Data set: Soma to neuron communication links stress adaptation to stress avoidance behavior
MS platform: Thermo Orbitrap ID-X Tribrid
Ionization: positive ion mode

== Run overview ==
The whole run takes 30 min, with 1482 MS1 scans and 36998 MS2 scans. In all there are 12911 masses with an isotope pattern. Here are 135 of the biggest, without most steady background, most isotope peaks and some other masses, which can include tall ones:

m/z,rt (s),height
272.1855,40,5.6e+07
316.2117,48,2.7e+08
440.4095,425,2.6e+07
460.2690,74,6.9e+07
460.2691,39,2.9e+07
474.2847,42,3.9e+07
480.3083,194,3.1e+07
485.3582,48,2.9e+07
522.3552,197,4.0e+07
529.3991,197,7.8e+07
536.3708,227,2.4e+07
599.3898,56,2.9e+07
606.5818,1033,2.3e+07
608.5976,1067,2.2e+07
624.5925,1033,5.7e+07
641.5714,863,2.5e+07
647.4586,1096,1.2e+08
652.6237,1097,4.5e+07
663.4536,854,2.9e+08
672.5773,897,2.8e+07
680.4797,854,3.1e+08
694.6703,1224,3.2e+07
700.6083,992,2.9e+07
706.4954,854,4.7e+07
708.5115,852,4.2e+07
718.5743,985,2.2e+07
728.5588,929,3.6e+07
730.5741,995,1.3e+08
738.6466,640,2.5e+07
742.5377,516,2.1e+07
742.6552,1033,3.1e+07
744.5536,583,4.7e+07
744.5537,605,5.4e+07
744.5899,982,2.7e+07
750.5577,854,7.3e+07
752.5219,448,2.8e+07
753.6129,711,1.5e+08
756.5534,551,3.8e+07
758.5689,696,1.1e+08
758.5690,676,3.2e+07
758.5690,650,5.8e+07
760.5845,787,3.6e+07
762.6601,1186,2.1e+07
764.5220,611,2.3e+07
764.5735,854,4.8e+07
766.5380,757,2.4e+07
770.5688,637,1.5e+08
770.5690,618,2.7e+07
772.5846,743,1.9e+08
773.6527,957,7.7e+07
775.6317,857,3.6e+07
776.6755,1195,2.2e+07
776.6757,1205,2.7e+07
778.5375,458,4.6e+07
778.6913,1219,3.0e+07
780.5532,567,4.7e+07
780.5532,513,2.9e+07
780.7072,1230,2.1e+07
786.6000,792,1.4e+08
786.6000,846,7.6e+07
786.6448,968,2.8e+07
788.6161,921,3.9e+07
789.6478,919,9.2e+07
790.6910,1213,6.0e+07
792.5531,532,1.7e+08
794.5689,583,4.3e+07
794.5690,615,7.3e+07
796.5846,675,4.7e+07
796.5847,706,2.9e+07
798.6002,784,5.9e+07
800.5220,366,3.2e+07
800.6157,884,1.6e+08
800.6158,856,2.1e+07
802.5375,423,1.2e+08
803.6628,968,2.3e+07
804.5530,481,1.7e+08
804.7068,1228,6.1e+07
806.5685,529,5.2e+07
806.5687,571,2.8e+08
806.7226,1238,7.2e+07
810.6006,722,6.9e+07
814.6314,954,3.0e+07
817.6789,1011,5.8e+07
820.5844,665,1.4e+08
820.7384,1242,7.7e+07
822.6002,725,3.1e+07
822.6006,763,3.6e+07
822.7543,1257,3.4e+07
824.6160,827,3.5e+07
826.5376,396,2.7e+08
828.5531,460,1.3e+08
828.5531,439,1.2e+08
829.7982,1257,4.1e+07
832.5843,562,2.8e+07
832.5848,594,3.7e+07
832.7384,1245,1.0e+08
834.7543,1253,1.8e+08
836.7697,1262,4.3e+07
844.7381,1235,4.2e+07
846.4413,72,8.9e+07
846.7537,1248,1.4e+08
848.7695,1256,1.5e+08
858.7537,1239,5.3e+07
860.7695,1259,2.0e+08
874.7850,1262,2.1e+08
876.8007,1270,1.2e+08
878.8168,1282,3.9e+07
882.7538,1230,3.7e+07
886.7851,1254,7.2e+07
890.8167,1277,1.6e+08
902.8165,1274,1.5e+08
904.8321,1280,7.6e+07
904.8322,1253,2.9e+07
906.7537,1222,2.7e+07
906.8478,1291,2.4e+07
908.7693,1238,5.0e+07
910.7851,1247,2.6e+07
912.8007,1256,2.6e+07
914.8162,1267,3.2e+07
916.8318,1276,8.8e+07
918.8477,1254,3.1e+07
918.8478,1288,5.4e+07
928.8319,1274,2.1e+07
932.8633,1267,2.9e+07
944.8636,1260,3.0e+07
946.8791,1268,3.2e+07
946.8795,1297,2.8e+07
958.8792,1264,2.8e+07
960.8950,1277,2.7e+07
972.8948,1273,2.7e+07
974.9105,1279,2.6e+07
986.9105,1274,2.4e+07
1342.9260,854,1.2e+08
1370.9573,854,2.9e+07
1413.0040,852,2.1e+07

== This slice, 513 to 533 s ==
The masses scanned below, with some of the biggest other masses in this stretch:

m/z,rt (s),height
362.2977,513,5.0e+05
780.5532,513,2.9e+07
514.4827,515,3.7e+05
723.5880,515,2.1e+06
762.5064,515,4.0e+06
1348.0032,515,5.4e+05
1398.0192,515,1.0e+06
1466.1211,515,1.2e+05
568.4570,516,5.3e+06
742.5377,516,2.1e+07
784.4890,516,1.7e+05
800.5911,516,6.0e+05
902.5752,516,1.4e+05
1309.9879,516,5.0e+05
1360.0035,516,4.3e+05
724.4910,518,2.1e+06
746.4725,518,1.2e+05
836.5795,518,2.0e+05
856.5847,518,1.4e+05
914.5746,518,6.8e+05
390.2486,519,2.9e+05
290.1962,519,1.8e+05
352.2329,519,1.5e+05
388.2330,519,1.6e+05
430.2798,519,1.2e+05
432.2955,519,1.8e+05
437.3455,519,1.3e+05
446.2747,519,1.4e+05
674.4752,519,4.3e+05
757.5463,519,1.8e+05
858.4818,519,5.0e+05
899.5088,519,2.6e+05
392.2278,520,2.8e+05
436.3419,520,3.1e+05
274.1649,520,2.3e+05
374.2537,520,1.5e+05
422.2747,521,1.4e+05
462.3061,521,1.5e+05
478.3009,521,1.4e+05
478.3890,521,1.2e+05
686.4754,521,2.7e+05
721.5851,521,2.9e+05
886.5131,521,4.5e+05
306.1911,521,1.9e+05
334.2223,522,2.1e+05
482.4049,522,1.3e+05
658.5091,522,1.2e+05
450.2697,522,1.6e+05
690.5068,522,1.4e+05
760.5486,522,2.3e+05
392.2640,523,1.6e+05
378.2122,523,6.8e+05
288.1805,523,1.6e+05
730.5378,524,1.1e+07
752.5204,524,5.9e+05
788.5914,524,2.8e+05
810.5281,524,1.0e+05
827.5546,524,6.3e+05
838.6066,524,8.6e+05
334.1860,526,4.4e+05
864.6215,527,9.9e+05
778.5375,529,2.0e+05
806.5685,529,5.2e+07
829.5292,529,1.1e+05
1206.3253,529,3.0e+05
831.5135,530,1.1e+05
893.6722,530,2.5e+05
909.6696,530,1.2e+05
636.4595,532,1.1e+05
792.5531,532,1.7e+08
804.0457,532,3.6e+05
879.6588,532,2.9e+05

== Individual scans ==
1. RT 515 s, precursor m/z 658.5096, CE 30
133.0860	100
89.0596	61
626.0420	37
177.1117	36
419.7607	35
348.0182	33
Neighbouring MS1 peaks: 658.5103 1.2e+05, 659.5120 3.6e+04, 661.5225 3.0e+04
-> Ion C33H72NO11+, likely [M+NH4]+ of C33H68O11; structure open.
Structure candidates for C33H68O11 [M+NH4]+, most likely first:
C13-Alcohol-10-ethoxylate, CCCCCCCCCCCCCOCCOCCOCCOCCOCCOCCOCCOCCOCCOCCO: 0.22
none of these: 0.78
Peaks:
m/z 177.1117 C8H17O4+
m/z 133.0860 C6H13O3+
m/z 89.0596 C4H9O2+

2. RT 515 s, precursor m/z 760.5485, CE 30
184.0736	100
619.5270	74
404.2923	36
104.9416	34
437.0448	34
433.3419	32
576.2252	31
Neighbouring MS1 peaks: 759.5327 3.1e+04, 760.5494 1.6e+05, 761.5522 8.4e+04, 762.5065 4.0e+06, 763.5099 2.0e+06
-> Tentative composition C41H79NO9P+.
Peaks:
m/z 619.5270 C39H71O5+
m/z 404.2923 C21H43NO4P+
m/z 184.0736 C5H15NO4P+

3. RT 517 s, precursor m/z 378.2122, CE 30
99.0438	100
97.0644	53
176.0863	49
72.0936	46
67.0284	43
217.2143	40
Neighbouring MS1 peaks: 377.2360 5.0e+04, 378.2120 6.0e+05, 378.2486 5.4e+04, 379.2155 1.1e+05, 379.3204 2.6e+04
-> Tentative composition C17H32NO8+. This scan alone may not settle the call.
Peaks:
m/z 99.0438 C5H7O2+
m/z 97.0644 C6H9O+

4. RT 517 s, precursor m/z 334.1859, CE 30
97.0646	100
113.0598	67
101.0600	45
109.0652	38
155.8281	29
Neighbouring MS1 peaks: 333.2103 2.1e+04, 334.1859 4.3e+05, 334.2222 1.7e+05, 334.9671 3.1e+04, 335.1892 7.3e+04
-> Tentative composition C15H28NO7+.
Peaks:
m/z 113.0598 C6H9O2+
m/z 109.0652 C7H9O+
m/z 101.0600 C5H9O2+
m/z 97.0646 C6H9O+

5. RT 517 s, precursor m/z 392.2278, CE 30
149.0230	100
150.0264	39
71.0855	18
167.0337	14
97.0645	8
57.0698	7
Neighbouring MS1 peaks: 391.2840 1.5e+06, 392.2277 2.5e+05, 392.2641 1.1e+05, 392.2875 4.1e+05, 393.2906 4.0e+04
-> Tentative composition C18H34NO8+. This ion alone may not settle the call. The spectrum may be mixed.
Peaks:
m/z 167.0337 C8H7O4+
m/z 149.0230 C8H5O3+
m/z 97.0645 C6H9O+
m/z 71.0855 C5H11+
m/z 57.0698 C4H9+

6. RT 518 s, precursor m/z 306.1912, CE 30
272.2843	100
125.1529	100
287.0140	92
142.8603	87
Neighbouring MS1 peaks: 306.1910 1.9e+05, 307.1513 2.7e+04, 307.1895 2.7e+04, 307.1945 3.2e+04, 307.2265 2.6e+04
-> Tentative composition C14H28NO6+. This scan alone may not settle the call. Some main peaks are unassigned, so the spectrum may be mixed.

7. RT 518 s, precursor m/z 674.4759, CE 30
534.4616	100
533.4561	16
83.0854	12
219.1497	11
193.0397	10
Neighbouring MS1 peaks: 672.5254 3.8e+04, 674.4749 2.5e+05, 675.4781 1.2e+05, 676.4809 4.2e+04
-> Tentative composition C36H69NO8P+.

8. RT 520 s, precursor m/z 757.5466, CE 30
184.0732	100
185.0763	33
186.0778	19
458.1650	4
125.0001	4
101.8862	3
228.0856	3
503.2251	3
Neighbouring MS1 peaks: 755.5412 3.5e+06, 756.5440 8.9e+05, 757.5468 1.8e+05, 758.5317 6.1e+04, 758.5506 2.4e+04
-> Tentative composition C41H78N2O8P+. This ion alone may not settle the call.
Peaks:
m/z 184.0732 C5H15NO4P+

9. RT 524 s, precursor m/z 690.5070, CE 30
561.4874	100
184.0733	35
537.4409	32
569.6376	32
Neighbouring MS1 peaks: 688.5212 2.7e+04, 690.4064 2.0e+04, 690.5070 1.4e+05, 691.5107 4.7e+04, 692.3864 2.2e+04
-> Ion C37H73NO8P+, likely [M+H]+ of C37H72NO8P; structure open.
Peaks:
m/z 561.4874 C36H65O4+
m/z 537.4409 C33H62O3P+
m/z 184.0733 C5H15NO4P+

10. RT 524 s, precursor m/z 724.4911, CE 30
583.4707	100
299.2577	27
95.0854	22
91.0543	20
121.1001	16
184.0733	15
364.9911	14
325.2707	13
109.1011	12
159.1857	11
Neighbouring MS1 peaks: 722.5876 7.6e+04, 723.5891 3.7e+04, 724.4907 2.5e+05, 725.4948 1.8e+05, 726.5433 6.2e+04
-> Composition C40H71NO8P+; not identified further.
Peaks:
m/z 583.4707 C38H63O4+
m/z 299.2577 C18H35O3+
m/z 184.0733 C5H15NO4P+
m/z 121.1001 C9H13+
m/z 109.1011 C8H13+
m/z 95.0854 C7H11+
m/z 91.0543 C7H7+

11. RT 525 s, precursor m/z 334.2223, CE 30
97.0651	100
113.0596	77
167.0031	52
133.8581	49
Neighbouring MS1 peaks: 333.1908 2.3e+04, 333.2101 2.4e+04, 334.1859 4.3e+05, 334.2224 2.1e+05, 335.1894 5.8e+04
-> Composition C16H32NO6+; not identified further.
Peaks:
m/z 113.0596 C6H9O2+
m/z 97.0651 C6H9O+

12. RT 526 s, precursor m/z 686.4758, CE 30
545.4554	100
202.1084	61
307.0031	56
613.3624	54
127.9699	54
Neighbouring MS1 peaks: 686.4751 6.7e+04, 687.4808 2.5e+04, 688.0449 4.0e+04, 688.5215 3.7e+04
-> phosphatidylethanolamine; PE 32:3; C37H68NO8P; [M+H]+.
Peaks:
m/z 545.4554 C35H61O4+

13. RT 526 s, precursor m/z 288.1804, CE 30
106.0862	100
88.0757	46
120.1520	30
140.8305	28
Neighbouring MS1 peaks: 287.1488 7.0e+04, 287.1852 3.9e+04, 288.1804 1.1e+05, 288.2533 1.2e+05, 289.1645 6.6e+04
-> Tentative composition C14H26NO5+. The spectrum may be mixed.
Peaks:
m/z 106.0862 C4H12NO2+
m/z 88.0757 C4H10NO+

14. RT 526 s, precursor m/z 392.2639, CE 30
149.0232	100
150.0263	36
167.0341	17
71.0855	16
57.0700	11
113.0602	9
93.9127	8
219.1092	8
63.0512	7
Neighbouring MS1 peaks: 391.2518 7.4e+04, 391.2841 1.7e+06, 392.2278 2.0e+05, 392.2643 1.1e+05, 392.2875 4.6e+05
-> Tentative composition C19H38NO7+. This ion alone may not settle the call. The spectrum may be mixed.
Peaks:
m/z 167.0341 C8H7O4+
m/z 149.0232 C8H5O3+
m/z 113.0602 C6H9O2+
m/z 71.0855 C5H11+
m/z 57.0700 C4H9+

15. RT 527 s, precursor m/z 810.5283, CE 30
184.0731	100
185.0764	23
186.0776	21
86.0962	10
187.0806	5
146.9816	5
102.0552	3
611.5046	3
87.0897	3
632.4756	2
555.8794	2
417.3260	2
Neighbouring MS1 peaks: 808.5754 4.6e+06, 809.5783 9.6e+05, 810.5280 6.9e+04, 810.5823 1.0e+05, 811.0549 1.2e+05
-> Ion C44H77NO10P+, likely [M+H]+ of C44H76NO10P; structure open. Class: Glycerophospholipids. The spectrum may be mixed.
Structure candidates, most likely first:
CCCCCCCCCCCCCCCC(=O)OCC(COP(=O)([O-])OCC[N+](C)(C)C)OC(=O)CCCC=CCC1C=CC(=O)C1=CC1OC1CCCCC as [M+H]+: 0.04
CCCCCC=CC=CC(=O)CCCCCCCC(=O)OC(COC(=O)CCCCCCCCc1oc(CCC)c(C)c1C)COP(=O)(O)OCC[N+](C)(C)C as [M+H]+: 0.03
CCC=CCC(O)C=CC=CCCCCCCCC(=O)OC(COC(=O)CCCCCCCCc1oc(CCC)c(C)c1C)COP(=O)(O)OCC[N+](C)(C)C as [M+H]+: 0.03
CCC=CCC(O)C=CC=CCCCCCCCC(=O)OCC(COP(=O)(O)OCC[N+](C)(C)C)OC(=O)CCCCCCCCc1oc(CCC)c(C)c1C as [M+H]+: 0.03
none of these: 0.87
Peaks:
m/z 184.0731 C5H15NO4P+
m/z 86.0962 C5H12N+

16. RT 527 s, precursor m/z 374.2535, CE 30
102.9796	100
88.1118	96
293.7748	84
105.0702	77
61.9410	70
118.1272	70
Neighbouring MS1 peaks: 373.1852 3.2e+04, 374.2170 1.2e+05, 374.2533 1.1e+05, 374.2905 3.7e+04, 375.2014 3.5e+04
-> Tentative composition C19H36NO6+. This scan alone may not settle the call. Some main peaks are unassigned, so the spectrum may be mixed. The spectrum may be mixed.

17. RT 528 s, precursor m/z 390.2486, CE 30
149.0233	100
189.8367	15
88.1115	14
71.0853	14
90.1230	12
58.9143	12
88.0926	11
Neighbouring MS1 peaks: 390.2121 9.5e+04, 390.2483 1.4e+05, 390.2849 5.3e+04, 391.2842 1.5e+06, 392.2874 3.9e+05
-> By mass alone: 88.1115 C5H14N+, 71.0853 C5H11+. No formula scored well. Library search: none. The spectrum may be mixed.

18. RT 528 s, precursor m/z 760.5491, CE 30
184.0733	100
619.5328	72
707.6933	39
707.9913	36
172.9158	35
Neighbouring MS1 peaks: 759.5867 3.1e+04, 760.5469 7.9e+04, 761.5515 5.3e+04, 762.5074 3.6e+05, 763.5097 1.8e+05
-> Tentative composition C41H79NO9P+.

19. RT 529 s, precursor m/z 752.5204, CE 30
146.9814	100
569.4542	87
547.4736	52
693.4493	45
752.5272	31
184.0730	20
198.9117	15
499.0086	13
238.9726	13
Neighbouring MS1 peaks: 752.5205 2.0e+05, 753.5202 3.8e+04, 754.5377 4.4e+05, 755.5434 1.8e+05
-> Ion C40H76NNaO8P+, likely [M+Na]+ of C40H76NO8P; structure open. Class: Glycerophospholipids.
Peaks:
m/z 752.5272 precursor
m/z 547.4736 C38H61NO+•
m/z 146.9814 C2H5NaO4P+

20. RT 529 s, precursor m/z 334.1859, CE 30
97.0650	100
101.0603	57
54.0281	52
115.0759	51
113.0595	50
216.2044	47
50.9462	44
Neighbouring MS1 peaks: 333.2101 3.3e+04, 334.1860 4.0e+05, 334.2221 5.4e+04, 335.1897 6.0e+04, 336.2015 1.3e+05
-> Tentative composition C15H28NO7+. This scan alone may not settle the call.
Peaks:
m/z 115.0759 C6H11O2+
m/z 113.0595 C6H9O2+
m/z 101.0603 C5H9O2+
m/z 97.0650 C6H9O+

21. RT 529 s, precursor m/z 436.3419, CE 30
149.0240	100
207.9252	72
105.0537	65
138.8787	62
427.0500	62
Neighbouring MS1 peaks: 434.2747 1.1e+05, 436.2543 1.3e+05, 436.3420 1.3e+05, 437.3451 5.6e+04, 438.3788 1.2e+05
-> Composition C26H46NO4+; not identified further. This scan alone may not settle the call. Some main peaks are unassigned, so the spectrum may be mixed.

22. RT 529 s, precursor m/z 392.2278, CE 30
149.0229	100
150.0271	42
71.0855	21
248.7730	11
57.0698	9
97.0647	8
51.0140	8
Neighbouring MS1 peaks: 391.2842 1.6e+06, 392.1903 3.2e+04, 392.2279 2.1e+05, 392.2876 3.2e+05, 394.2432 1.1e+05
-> Ion C18H34NO8+, likely [M+NH4]+ of C18H30O8; structure open. This spectrum alone may not be enough to confirm it. The spectrum may be mixed.
Structure candidates for C18H30O8 [M+NH4]+, most likely first:
CC(C)(COC(=O)CCCCCCCC(=O)O)COC(=O)CCC(=O)O (in silico): 0.12
none of these: 0.88
Peaks:
m/z 149.0229 C8H5O3+
m/z 97.0647 C6H9O+
m/z 71.0855 C5H11+
m/z 57.0698 C4H9+

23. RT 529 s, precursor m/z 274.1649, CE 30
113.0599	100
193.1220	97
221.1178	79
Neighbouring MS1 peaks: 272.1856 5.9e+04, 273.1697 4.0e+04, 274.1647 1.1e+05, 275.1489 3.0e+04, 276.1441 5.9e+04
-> Composition C13H24NO5+; not identified further.
Peaks:
m/z 193.1220 C12H17O2+
m/z 113.0599 C6H9O2+

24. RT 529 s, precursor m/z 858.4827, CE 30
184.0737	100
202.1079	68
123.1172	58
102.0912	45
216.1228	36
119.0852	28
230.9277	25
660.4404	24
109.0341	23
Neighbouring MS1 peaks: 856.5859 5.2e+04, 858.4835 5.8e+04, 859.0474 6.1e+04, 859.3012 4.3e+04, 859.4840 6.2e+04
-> By mass alone: 119.0852 C9H11+, 102.0912 C5H12NO+. No formula scored well. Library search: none. The spectrum may be mixed.

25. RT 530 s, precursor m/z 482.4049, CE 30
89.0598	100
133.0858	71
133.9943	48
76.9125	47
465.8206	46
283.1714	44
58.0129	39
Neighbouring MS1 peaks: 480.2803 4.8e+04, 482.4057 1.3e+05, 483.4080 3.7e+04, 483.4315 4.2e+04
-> Composition C25H56NO7+; not identified further. This scan alone may not settle the call. Some main peaks are unassigned, so the spectrum may be mixed.

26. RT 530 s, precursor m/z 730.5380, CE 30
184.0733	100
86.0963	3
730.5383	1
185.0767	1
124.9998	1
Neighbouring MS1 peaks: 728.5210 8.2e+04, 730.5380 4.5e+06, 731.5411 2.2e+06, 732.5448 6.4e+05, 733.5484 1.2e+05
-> Composition C40H77NO8P+; not identified further.
Peaks:
m/z 730.5383 precursor
m/z 184.0733 C5H15NO4P+

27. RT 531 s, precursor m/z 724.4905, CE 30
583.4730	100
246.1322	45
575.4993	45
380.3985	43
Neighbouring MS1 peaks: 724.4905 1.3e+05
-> Tentative composition C40H71NO8P+.
Peaks:
m/z 246.1322 C11H20NO5+

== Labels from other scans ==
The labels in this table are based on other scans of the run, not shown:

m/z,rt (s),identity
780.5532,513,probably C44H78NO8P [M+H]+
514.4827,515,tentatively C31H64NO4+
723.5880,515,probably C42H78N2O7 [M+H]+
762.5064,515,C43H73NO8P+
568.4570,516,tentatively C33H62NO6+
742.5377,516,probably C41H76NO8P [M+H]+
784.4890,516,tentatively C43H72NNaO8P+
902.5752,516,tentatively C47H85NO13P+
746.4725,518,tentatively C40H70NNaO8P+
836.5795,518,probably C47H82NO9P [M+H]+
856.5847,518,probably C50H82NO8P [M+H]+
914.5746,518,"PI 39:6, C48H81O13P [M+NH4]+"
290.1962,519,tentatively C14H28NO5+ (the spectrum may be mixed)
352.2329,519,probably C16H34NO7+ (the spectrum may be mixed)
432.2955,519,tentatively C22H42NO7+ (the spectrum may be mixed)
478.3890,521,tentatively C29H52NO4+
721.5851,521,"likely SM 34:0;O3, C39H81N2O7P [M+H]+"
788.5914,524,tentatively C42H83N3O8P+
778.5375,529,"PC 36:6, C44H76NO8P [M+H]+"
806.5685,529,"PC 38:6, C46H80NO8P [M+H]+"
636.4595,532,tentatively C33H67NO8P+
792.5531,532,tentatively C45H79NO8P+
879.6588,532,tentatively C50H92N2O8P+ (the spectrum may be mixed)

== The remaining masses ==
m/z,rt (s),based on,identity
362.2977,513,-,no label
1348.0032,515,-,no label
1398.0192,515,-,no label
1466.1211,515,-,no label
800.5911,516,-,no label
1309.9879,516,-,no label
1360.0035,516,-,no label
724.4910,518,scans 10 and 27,C40H71NO8P+
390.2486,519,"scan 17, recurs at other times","no label (perhaps background, or a peak's tail)"
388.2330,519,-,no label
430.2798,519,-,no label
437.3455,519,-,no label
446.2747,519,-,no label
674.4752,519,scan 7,tentatively C36H69NO8P+
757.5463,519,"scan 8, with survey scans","probably an isotope peak of 754.5377, and not the ion that its scan alone suggests"
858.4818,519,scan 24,no label
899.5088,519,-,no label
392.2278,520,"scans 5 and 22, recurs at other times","probably C18H30O8 [M+NH4]+ (the spectrum may be mixed) (perhaps background, or a peak's tail)"
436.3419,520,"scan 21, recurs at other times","probably C26H46NO4+ (the spectrum may be mixed) (perhaps background, or a peak's tail)"
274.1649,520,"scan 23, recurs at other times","C13H24NO5+ (perhaps background, or a peak's tail)"
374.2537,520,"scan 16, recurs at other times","tentatively C19H36NO6+ (the spectrum may be mixed) (perhaps background, or a peak's tail)"
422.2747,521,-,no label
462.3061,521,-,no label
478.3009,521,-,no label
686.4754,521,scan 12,"PE 32:3, C37H68NO8P [M+H]+"
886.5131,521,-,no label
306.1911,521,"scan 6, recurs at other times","tentatively C14H28NO6+ (the spectrum may be mixed) (perhaps background, or a peak's tail)"
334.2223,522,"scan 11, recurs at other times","C16H32NO6+ (perhaps background, or a peak's tail)"
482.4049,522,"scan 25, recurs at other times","probably C25H56NO7+ (the spectrum may be mixed) (perhaps background, or a peak's tail)"
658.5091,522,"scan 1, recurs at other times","probably C33H68O11 [M+NH4]+ (perhaps background, or a peak's tail)"
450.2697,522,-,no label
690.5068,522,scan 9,probably C37H72NO8P [M+H]+
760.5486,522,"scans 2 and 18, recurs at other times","tentatively C41H79NO9P+ (perhaps background, or a peak's tail)"
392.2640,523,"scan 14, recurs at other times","tentatively C19H38NO7+ (the spectrum may be mixed) (perhaps background, or a peak's tail)"
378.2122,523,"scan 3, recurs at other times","tentatively C17H32NO8+ (perhaps background, or a peak's tail)"
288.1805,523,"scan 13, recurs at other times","tentatively C14H26NO5+ (the spectrum may be mixed) (perhaps background, or a peak's tail)"
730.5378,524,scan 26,C40H77NO8P+
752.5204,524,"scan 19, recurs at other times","probably C40H76NO8P [M+Na]+ (perhaps background, or a peak's tail)"
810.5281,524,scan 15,probably C44H76NO10P [M+H]+ (the spectrum may be mixed)
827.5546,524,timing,probably [M+NH4]+ of the molecule that gives 810.5281 (C44H76NO10P)
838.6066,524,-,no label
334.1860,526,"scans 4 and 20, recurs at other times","tentatively C15H28NO7+ (perhaps background, or a peak's tail)"
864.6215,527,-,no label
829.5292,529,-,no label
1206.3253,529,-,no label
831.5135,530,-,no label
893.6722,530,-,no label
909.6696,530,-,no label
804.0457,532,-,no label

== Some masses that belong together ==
- At 524 s, 2 masses probably come from one molecule, C44H76NO10P: 810.5281 [M+H]+ and 827.5546 [M+NH4]+.